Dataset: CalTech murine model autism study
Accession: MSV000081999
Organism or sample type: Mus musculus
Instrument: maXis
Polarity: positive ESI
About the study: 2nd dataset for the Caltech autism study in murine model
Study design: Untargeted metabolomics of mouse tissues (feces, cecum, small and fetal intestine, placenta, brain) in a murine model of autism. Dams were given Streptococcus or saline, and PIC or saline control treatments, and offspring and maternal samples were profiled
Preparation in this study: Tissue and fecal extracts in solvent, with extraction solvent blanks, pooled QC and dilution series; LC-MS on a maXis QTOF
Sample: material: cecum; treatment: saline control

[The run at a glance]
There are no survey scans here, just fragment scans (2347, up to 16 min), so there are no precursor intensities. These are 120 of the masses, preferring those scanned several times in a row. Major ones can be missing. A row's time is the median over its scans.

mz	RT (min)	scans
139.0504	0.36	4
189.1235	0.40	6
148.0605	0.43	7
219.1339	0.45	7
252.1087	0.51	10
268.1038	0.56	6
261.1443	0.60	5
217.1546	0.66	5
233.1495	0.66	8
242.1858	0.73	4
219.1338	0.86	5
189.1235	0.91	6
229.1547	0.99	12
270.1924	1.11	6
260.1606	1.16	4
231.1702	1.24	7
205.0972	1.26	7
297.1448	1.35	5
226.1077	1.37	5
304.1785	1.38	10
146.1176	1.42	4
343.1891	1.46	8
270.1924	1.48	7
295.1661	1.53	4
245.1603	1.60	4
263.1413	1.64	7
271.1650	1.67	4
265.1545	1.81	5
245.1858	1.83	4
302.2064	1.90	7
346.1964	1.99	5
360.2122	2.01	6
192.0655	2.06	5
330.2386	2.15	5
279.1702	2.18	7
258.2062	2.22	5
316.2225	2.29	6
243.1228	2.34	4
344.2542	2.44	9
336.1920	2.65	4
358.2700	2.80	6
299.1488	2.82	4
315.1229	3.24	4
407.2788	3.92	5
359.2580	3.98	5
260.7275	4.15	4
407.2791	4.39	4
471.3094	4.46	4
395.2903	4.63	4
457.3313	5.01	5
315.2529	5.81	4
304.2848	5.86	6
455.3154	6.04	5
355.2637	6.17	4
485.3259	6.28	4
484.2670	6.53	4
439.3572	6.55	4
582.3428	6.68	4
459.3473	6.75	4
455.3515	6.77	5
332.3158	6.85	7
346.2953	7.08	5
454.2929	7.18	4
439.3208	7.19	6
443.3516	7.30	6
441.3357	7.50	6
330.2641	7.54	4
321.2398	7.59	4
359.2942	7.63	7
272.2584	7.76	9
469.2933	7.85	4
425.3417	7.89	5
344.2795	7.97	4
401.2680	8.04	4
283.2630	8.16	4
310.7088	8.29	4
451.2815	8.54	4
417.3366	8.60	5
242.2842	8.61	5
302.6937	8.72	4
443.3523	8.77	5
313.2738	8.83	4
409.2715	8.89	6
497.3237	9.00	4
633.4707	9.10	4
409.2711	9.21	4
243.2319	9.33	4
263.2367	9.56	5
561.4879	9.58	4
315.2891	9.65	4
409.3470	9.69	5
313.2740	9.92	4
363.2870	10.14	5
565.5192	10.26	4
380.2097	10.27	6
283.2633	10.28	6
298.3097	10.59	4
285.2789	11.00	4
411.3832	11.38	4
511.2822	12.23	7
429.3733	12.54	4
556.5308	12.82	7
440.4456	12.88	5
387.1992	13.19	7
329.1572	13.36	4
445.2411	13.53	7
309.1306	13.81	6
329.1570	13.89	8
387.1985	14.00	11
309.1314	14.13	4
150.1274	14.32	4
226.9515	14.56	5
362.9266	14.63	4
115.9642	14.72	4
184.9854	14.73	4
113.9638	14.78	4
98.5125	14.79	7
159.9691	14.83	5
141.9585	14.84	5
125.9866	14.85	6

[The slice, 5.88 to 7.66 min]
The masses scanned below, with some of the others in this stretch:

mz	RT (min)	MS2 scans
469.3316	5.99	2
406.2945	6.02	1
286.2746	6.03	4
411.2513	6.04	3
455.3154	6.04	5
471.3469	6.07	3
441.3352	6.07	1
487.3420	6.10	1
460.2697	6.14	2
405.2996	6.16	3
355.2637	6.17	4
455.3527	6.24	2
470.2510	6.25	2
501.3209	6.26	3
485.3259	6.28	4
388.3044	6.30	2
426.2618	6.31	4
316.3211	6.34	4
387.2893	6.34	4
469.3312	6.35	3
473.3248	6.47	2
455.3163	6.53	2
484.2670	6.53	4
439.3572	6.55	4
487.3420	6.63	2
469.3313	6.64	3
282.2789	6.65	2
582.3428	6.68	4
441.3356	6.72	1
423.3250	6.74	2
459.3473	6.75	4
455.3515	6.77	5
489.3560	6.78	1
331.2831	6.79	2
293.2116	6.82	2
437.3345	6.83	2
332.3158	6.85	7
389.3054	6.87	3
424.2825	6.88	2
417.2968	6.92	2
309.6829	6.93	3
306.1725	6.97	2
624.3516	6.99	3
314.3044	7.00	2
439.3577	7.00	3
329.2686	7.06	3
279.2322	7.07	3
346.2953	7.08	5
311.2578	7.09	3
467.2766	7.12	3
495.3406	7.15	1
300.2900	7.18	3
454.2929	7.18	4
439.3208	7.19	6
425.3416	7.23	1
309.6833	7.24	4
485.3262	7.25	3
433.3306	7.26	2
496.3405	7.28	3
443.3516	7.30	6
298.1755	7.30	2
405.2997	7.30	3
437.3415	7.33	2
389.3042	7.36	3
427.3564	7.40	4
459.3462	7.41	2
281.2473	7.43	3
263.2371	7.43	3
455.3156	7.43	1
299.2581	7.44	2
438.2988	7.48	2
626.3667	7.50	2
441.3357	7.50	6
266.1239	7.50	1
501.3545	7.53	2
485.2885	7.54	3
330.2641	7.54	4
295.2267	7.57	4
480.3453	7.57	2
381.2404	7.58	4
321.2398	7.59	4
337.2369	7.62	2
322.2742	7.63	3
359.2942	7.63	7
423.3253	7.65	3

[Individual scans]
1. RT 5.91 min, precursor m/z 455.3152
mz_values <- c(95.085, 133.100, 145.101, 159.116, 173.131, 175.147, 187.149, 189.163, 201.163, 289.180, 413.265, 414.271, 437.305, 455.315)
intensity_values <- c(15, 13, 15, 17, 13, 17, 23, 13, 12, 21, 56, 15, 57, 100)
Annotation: The ion is C29H43O4+. Confidence 1.00.
Assigned peaks:
- 95.085 = C7H11+
- 133.100 = C10H13+
- 145.101 = C11H13+
- 159.116 = C12H15+
- 175.147 = C13H19+
- 189.163 = C14H21+
- 201.163 = C15H21+
- 289.180 = C18H25O3+
- 437.305 = C29H41O3+
- 455.315 = precursor

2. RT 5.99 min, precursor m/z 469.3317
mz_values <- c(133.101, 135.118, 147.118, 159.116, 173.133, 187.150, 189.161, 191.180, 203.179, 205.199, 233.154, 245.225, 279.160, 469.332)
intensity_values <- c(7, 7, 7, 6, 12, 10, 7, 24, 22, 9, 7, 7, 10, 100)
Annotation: The ion is C30H45O4+. Confidence 1.00. Class: Prenol lipids.
Assigned peaks:
- 133.101 = C10H13+
- 159.116 = C12H15+
- 173.133 = C13H17+
- 191.180 = C14H23+
- 203.179 = C15H23+
- 233.154 = C15H21O2+
- 279.160 = C16H23O4+
- 469.332 = precursor

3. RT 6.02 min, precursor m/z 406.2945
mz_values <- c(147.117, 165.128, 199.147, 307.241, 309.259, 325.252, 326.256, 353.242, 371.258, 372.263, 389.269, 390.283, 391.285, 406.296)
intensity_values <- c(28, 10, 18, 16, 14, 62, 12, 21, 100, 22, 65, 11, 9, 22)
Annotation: C24H40NO4+; most likely C24H36O4 as [M+NH4]+. No structure assigned. Confidence 0.94. Class: Steroids and steroid derivatives.
Assigned peaks:
- 147.117 = C11H15+
- 165.128 = C11H17O+
- 307.241 = C23H31+
- 325.252 = C23H33O+
- 371.258 = C24H35O3+
- 389.269 = C24H37O4+
- 406.296 = precursor
Ranked candidates for C24H36O4 [M+NH4]+:
- 3,12-Diketocholanic acid, CC(CCC(=O)O)C1CCC2C3CCC4CC(=O)CCC4(C)C3CC(=O)C12C, p=45%
- 3,7-Diketocholanic acid, CC(CCC(=O)O)C1CCC2C3C(=O)CC4CC(=O)CCC4(C)C3CCC12C, p=7%
- not listed, p=48%

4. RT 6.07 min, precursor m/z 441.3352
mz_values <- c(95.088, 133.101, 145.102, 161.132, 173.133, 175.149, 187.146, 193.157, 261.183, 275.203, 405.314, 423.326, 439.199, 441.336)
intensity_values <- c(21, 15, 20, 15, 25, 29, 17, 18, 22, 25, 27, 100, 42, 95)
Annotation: The ion is C29H45O3+. Confidence 0.92.
Assigned peaks:
- 133.101 = C10H13+
- 145.102 = C11H13+
- 161.132 = C12H17+
- 173.133 = C13H17+
- 175.149 = C13H19+
- 405.314 = C29H41O+
- 423.326 = C29H43O2+
- 441.336 = precursor

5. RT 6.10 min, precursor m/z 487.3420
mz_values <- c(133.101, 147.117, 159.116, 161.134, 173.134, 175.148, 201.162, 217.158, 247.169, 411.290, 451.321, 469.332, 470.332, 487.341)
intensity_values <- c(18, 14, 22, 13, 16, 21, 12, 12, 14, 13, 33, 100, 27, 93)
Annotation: The ion is C30H47O5+. Confidence 1.00.
Assigned peaks:
- 133.101 = C10H13+
- 147.117 = C11H15+
- 159.116 = C12H15+
- 175.148 = C13H19+
- 247.169 = C16H23O2+
- 411.290 = C27H39O3+
- 451.321 = C30H43O3+
- 469.332 = C30H45O4+
- 487.341 = precursor
Ranked candidates for C30H46O5 [M+H]+:
- Quillaic acid, CC1(C)CCC2(C(=O)O)C(O)CC3(C)C(=CCC4C5(C)CCC(O)C(C)(C=O)C5CCC43C)C2C1, p=7%
- actinidic acid, C=C1CCC2(C(=O)O)CCC3(C)C(=CCC4C5(C)CC(O)C(O)C(C)(CO)C5CCC43C)C2C1C, p=5%
- C=C(C)C1C(O)CC2C3(C)CCC(C(C)CCC=C(C)C(=O)O)C3(C)CCC23CC13CCC(=O)O, p=5%
- not listed, p=83%

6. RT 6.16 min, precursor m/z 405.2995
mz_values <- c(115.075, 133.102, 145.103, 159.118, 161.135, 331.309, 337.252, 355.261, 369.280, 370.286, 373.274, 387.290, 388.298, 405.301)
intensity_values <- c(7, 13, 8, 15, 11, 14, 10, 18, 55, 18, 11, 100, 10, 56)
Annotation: C25H41O4+; most likely C25H40O4 as [M+H]+. No structure assigned. Confidence 0.93. Class: Steroids and steroid derivatives.
Assigned peaks:
- 115.075 = C6H11O2+
- 133.102 = C10H13+
- 337.252 = C24H33O+
- 369.280 = C25H37O2+
- 373.274 = C24H37O3+
- 387.290 = C25H39O3+
- 405.301 = precursor

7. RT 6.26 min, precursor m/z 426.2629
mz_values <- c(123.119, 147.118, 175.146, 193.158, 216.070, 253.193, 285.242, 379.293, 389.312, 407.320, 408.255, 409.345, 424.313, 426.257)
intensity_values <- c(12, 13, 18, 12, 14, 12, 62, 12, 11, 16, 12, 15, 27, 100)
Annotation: Lipid: LPE 14:0 (C19H40NO7P, [M+H]+).
Assigned peaks:
- 147.118 = C11H15+
- 193.158 = C13H21O+
- 253.193 = C12H30O3P+
- 285.242 = C17H33O3+
- 426.257 = precursor

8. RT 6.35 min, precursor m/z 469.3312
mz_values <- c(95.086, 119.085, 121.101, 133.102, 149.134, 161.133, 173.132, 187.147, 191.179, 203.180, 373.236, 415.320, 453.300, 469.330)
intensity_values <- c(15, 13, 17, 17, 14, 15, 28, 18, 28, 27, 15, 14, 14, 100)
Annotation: The ion is C30H45O4+. Confidence 1.00.
Assigned peaks:
- 95.086 = C7H11+
- 119.085 = C9H11+
- 121.101 = C9H13+
- 133.102 = C10H13+
- 161.133 = C12H17+
- 173.132 = C13H17+
- 191.179 = C14H23+
- 203.180 = C15H23+
- 373.236 = C23H33O4+
- 415.320 = C27H43O3+
- 453.300 = C29H41O4+
- 469.330 = precursor
Ranked candidates:
- 3-oxoglycyrrhetinic acid, CC1(C(=O)O)CCC2(C)CCC3(C)C(=CC(=O)C4C5(C)CCC(=O)C(C)(C)C5CCC43C)C2C1 as [M+H]+, p=46%
- Glabrolide, CC12CC(OC1=O)C1(C)CCC3(C)C(=CC(=O)C4C5(C)CCC(O)C(C)(C)C5CCC43C)C1C2 as [M+H]+, p=4%
- C=C(C)C1CCC2(C(=O)O)CCC3(C(=O)O)C(CCC4C5(C)CCC(O)C(C)(C)C5CCC43C)C12 as [M+H-H2O]+, p=4%
- CC1(C(=O)O)CCC2(C(=O)O)CCC3(C)C(=CCC4C5(C)CCC(O)C(C)(C)C5CCC43C)C2C1 as [M+H-H2O]+, p=3%
- not listed, p=43%

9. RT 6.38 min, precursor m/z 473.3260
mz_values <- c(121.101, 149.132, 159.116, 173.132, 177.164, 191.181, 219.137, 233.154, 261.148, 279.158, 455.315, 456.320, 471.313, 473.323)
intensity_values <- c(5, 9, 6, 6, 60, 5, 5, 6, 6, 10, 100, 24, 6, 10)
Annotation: C29H45O5+; most likely C29H44O5 as [M+H]+. No structure assigned. Confidence 0.95.
Assigned peaks:
- 121.101 = C9H13+
- 149.132 = C11H17+
- 159.116 = C12H15+
- 173.132 = C13H17+
- 177.164 = C13H21+
- 233.154 = C15H21O2+
- 261.148 = C16H21O3+
- 455.315 = C29H43O4+
- 473.323 = precursor

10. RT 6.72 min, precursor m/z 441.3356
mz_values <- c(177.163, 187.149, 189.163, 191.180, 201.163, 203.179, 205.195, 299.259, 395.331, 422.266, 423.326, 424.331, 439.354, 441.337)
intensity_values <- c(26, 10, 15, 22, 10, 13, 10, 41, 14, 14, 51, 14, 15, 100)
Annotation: The ion is C29H45O3+. Confidence 0.99.
Assigned peaks:
- 177.163 = C13H21+
- 189.163 = C14H21+
- 191.180 = C14H23+
- 201.163 = C15H21+
- 203.179 = C15H23+
- 205.195 = C15H25+
- 299.259 = C18H35O3+
- 395.331 = C28H43O+
- 423.326 = C29H43O2+
- 441.337 = precursor

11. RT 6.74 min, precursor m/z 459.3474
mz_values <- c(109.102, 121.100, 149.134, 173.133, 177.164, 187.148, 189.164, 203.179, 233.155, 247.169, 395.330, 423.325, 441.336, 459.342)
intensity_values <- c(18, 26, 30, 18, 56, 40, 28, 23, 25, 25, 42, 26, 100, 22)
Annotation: The ion is C29H47O4+. Confidence 1.00. Class: Prenol lipids.
Assigned peaks:
- 173.133 = C13H17+
- 177.164 = C13H21+
- 187.148 = C14H19+
- 189.164 = C14H21+
- 203.179 = C15H23+
- 247.169 = C16H23O2+
- 395.330 = C28H43O+
- 423.325 = C29H43O2+
- 441.336 = C29H45O3+

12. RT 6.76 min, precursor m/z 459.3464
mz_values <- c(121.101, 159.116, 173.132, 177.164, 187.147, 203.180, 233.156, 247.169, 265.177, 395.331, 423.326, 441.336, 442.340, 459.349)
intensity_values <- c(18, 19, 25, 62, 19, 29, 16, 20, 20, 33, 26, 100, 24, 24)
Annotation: The ion is C29H47O4+. Confidence 1.00.
Assigned peaks:
- 121.101 = C9H13+
- 159.116 = C12H15+
- 173.132 = C13H17+
- 177.164 = C13H21+
- 203.180 = C15H23+
- 247.169 = C16H23O2+
- 395.331 = C28H43O+
- 423.326 = C29H43O2+
- 441.336 = C29H45O3+
- 459.349 = precursor

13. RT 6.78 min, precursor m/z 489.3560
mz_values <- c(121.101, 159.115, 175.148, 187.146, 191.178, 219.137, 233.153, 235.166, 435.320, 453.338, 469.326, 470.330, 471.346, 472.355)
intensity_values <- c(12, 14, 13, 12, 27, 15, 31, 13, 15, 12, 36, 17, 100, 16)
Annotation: Tentative composition C30H49O5+. Confidence 0.87.
Assigned peaks:
- 121.101 = C9H13+
- 175.148 = C13H19+
- 219.137 = C14H19O2+
- 233.153 = C15H21O2+
- 453.338 = C30H45O3+
- 471.346 = C30H47O4+
- 472.355 = C30H48O4+•

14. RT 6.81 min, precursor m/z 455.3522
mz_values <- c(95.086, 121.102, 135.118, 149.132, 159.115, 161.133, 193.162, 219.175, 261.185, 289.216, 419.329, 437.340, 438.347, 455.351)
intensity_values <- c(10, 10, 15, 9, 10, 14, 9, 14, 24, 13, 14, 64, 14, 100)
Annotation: The ion is C30H47O3+. Confidence 1.00.
Assigned peaks:
- 95.086 = C7H11+
- 121.102 = C9H13+
- 149.132 = C11H17+
- 161.133 = C12H17+
- 219.175 = C15H23O+
- 261.185 = C17H25O2+
- 289.216 = C19H29O2+
- 419.329 = C30H43O+
- 437.340 = C30H45O2+
- 455.351 = precursor

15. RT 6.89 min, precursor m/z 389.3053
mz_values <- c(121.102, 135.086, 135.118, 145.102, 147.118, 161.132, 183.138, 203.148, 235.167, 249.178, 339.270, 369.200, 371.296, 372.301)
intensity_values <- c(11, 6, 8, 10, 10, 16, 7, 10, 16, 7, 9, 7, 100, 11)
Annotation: The ion is C25H41O3+. Confidence 0.95.
Assigned peaks:
- 121.102 = C9H13+
- 147.118 = C11H15+
- 161.132 = C12H17+
- 183.138 = C11H19O2+
- 371.296 = C25H39O2+

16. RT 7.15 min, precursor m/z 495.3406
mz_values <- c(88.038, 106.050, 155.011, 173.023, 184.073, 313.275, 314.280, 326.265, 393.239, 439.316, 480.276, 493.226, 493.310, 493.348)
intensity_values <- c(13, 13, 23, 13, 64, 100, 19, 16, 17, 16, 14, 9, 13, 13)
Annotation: Low-mass fragments fit 106.050 C3H8NO3+.

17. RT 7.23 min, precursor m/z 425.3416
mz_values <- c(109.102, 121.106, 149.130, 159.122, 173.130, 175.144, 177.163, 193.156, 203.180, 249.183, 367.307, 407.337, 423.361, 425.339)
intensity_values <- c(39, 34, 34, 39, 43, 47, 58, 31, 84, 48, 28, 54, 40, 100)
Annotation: Unassigned.

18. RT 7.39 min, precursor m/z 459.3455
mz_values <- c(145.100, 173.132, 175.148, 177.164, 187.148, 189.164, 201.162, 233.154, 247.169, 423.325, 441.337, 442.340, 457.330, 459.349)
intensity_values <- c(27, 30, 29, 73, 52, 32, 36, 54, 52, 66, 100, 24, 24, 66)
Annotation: C29H47O4+; most likely C29H46O4 as [M+H]+. No structure assigned. Confidence 0.83. Class: Prenol lipids.
Assigned peaks:
- 145.100 = C11H13+
- 173.132 = C13H17+
- 175.148 = C13H19+
- 177.164 = C13H21+
- 187.148 = C14H19+
- 189.164 = C14H21+
- 233.154 = C15H21O2+
- 247.169 = C16H23O2+
- 423.325 = C29H43O2+
- 441.337 = C29H45O3+
- 459.349 = precursor

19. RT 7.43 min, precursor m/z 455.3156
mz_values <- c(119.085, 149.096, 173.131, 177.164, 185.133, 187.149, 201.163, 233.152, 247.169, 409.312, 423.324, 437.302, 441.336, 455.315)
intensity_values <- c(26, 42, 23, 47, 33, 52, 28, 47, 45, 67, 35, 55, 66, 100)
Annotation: The ion is C29H43O4+. Confidence 1.00.
Assigned peaks:
- 119.085 = C9H11+
- 149.096 = C10H13O+
- 177.164 = C13H21+
- 185.133 = C14H17+
- 187.149 = C14H19+
- 201.163 = C15H21+
- 247.169 = C16H23O2+
- 409.312 = C28H41O2+
- 455.315 = precursor

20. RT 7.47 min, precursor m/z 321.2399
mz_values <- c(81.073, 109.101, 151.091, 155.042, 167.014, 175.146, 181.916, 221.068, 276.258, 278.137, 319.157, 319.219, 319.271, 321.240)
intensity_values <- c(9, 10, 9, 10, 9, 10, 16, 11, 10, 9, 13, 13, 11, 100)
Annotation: Tentative composition C18H34NaO3+. A better scan would help confirm this.

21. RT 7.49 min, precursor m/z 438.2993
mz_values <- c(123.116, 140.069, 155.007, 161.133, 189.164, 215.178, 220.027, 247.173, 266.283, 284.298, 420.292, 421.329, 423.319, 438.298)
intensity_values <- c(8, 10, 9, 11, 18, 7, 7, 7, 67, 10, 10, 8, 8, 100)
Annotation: The ion is C21H45NO6P+. A better scan would help confirm this.

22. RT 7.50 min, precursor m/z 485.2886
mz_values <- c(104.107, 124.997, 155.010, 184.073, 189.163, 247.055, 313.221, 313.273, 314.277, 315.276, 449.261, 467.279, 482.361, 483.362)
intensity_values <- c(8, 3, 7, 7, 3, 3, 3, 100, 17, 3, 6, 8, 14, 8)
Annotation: Tentatively the lipid LPG 16:0 (C22H45O9P, [M+H]+). A better scan would help confirm this. Confidence 0.67.
Assigned peaks:
- 155.010 = C3H8O5P+
- 313.273 = C19H37O3+

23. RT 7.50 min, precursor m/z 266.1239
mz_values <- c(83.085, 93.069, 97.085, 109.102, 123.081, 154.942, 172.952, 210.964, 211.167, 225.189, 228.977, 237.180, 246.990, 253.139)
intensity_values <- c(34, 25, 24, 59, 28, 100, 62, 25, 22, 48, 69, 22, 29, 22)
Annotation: Not annotated.

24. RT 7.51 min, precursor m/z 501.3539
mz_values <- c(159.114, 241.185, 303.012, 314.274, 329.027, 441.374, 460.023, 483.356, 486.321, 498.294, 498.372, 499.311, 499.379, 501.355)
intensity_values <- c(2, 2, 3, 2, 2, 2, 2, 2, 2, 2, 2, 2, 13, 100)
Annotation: Tentative composition C29H50NaO5+. This ion alone may not settle the call.

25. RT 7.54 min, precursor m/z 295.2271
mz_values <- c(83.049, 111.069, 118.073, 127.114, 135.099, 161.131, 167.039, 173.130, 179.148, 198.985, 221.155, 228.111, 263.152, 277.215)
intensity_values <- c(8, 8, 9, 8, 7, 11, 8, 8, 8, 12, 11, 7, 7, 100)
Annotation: Tentative composition C18H31O3+. Confidence 0.88.
Assigned peaks:
- 83.049 = C5H7O+
- 277.215 = C18H29O2+

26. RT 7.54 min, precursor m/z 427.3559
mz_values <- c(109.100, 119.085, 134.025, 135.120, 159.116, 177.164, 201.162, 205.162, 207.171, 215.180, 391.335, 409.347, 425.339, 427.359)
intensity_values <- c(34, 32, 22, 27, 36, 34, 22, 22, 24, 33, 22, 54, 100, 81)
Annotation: Tentative composition C29H47O2+.

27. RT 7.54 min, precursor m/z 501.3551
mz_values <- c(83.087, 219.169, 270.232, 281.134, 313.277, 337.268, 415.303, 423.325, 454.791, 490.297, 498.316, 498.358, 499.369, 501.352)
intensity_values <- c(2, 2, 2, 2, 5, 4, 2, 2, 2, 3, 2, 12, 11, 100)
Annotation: Tentative composition C29H50NaO5+. This ion alone may not settle the call.

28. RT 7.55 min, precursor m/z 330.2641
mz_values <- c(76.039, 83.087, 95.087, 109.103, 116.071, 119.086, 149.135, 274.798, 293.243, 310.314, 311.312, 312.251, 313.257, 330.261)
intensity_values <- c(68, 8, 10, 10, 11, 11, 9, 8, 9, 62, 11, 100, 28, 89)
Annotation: Low-mass fragments fit 116.071 C5H10NO2+, 76.039 C2H6NO2+.

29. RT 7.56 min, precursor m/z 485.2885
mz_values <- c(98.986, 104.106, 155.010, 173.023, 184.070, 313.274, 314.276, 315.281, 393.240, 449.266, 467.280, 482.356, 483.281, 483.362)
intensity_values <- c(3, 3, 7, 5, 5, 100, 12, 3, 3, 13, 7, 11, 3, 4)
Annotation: Likely the lipid LPG 16:0 (C22H45O9P, [M+H]+). Confidence 0.89.
Assigned peaks:
- 155.010 = C3H8O5P+
- 313.274 = C19H37O3+
- 449.266 = C22H42O7P+

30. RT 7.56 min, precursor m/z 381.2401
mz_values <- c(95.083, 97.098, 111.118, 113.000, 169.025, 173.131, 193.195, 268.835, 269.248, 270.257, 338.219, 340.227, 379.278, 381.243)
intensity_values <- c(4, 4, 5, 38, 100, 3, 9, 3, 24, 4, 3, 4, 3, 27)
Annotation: Formula candidates: C18H38O6P+ 0.45.

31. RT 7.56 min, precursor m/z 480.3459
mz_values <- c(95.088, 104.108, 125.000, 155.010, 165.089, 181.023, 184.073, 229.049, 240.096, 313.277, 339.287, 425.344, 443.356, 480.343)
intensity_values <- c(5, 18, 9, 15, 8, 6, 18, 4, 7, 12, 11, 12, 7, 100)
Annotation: Tentative composition C24H51NO6P+.

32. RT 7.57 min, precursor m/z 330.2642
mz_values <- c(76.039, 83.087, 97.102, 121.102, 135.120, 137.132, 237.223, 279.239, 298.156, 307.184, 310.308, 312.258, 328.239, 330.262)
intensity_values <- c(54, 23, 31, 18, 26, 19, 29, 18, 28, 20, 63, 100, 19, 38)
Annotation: The ion is C18H36NO4+. Much of the strong signal is not assigned to this ion.

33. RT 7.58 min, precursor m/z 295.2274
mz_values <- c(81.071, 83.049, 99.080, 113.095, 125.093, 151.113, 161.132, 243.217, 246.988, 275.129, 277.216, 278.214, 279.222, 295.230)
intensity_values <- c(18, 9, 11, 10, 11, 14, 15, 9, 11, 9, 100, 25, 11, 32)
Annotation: Tentative composition C18H31O3+. Confidence 0.90.
Assigned peaks:
- 81.071 = C6H9+
- 83.049 = C5H7O+
- 99.080 = C6H11O+
- 113.095 = C7H13O+
- 151.113 = C10H15O+
- 161.132 = C12H17+
- 277.216 = C18H29O2+
- 295.230 = precursor

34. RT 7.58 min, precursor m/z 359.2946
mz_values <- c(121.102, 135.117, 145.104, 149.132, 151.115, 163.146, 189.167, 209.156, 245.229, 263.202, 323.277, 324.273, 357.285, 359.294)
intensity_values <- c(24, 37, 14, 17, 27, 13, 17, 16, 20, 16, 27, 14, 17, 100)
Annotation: The ion is C24H39O2+.

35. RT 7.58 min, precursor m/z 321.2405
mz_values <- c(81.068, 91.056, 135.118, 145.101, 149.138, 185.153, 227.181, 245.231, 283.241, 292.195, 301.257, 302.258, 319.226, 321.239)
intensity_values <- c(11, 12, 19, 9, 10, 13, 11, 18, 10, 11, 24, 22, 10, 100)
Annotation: Tentative composition C18H34NaO3+. A better scan would help confirm this.

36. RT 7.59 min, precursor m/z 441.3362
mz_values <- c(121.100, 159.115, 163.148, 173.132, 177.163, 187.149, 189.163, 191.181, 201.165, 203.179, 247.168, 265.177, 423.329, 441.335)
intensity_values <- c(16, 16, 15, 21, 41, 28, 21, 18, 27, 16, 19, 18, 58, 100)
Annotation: Tentative composition C29H45O3+. A better scan would help confirm this.

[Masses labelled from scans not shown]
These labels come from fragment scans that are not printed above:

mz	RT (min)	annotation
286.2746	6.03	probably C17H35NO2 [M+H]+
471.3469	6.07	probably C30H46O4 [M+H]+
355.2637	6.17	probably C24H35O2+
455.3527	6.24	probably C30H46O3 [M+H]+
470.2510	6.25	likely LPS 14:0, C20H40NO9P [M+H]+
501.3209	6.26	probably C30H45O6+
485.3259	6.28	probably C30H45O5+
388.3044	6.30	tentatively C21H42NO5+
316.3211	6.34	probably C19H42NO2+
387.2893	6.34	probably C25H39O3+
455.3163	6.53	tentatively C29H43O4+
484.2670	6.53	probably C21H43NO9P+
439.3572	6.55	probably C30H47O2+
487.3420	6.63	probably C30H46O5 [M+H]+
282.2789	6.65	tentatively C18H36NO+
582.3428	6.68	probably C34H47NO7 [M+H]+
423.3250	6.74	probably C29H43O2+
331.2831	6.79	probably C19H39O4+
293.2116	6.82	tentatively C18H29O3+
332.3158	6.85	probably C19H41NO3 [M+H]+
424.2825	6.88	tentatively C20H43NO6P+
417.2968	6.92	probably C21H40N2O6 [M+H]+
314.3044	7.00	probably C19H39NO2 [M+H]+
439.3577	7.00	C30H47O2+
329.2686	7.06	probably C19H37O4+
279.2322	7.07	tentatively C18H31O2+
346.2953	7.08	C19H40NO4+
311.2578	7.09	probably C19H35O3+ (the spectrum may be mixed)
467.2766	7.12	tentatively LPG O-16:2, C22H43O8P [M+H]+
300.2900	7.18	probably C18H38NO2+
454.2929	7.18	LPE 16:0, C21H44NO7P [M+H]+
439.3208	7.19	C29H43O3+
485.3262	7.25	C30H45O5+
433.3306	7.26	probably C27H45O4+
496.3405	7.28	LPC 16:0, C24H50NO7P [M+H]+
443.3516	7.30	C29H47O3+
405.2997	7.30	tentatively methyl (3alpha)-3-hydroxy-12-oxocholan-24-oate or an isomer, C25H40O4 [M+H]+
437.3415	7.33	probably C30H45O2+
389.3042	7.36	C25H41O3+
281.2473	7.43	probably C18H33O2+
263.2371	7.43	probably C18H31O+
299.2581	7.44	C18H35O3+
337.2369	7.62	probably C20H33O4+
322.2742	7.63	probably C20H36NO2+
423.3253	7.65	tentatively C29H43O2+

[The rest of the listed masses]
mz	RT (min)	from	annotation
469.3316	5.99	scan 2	C30H45O4+
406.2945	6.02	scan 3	probably C24H36O4 [M+NH4]+
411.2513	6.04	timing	probably [M+Na]+ of the molecule that gives 406.2945 (C24H36O4)
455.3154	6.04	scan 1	C29H43O4+
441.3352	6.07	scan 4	C29H45O3+
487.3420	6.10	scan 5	C30H47O5+
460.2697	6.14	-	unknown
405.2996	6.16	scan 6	probably C25H40O4 [M+H]+
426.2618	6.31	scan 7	LPE 14:0, C19H40NO7P [M+H]+
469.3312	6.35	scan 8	C30H45O4+
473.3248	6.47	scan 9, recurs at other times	probably C29H44O5 [M+H]+ (perhaps background, or a peak's tail)
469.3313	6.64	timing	probably [M+H-H2O]+ of the molecule that gives 487.3420 (C30H46O5)
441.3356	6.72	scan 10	C29H45O3+
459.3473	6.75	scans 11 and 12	C29H47O4+
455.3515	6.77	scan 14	C30H47O3+
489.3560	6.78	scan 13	tentatively C30H49O5+
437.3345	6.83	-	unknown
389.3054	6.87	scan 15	C25H41O3+
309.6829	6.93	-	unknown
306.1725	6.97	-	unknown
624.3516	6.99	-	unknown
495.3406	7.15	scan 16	unknown
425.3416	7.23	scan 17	unknown
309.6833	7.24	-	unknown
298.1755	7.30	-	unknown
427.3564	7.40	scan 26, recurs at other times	tentatively C29H47O2+ (perhaps background, or a peak's tail)
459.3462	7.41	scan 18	probably C29H46O4 [M+H]+
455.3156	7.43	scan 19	C29H43O4+
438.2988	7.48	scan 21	probably C21H45NO6P+
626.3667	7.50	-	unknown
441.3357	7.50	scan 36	tentatively C29H45O3+
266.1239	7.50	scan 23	unknown
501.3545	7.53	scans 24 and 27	tentatively C29H50NaO5+
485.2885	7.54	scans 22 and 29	likely LPG 16:0, C22H45O9P [M+H]+
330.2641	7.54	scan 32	probably C18H36NO4+ (the spectrum may be mixed)
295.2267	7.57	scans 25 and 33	tentatively C18H31O3+
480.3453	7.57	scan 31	tentatively C24H51NO6P+
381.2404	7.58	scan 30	unknown
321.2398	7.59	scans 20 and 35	tentatively C18H34NaO3+
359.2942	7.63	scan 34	probably C24H39O2+

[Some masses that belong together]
- At 6.02 min, 2 masses probably come from one molecule, C24H36O4: 406.2945 [M+NH4]+ and 411.2513 [M+Na]+.
- At 6.63 min, 2 masses probably come from one molecule, C30H46O5: 487.3420 [M+H]+ and 469.3313 [M+H-H2O]+.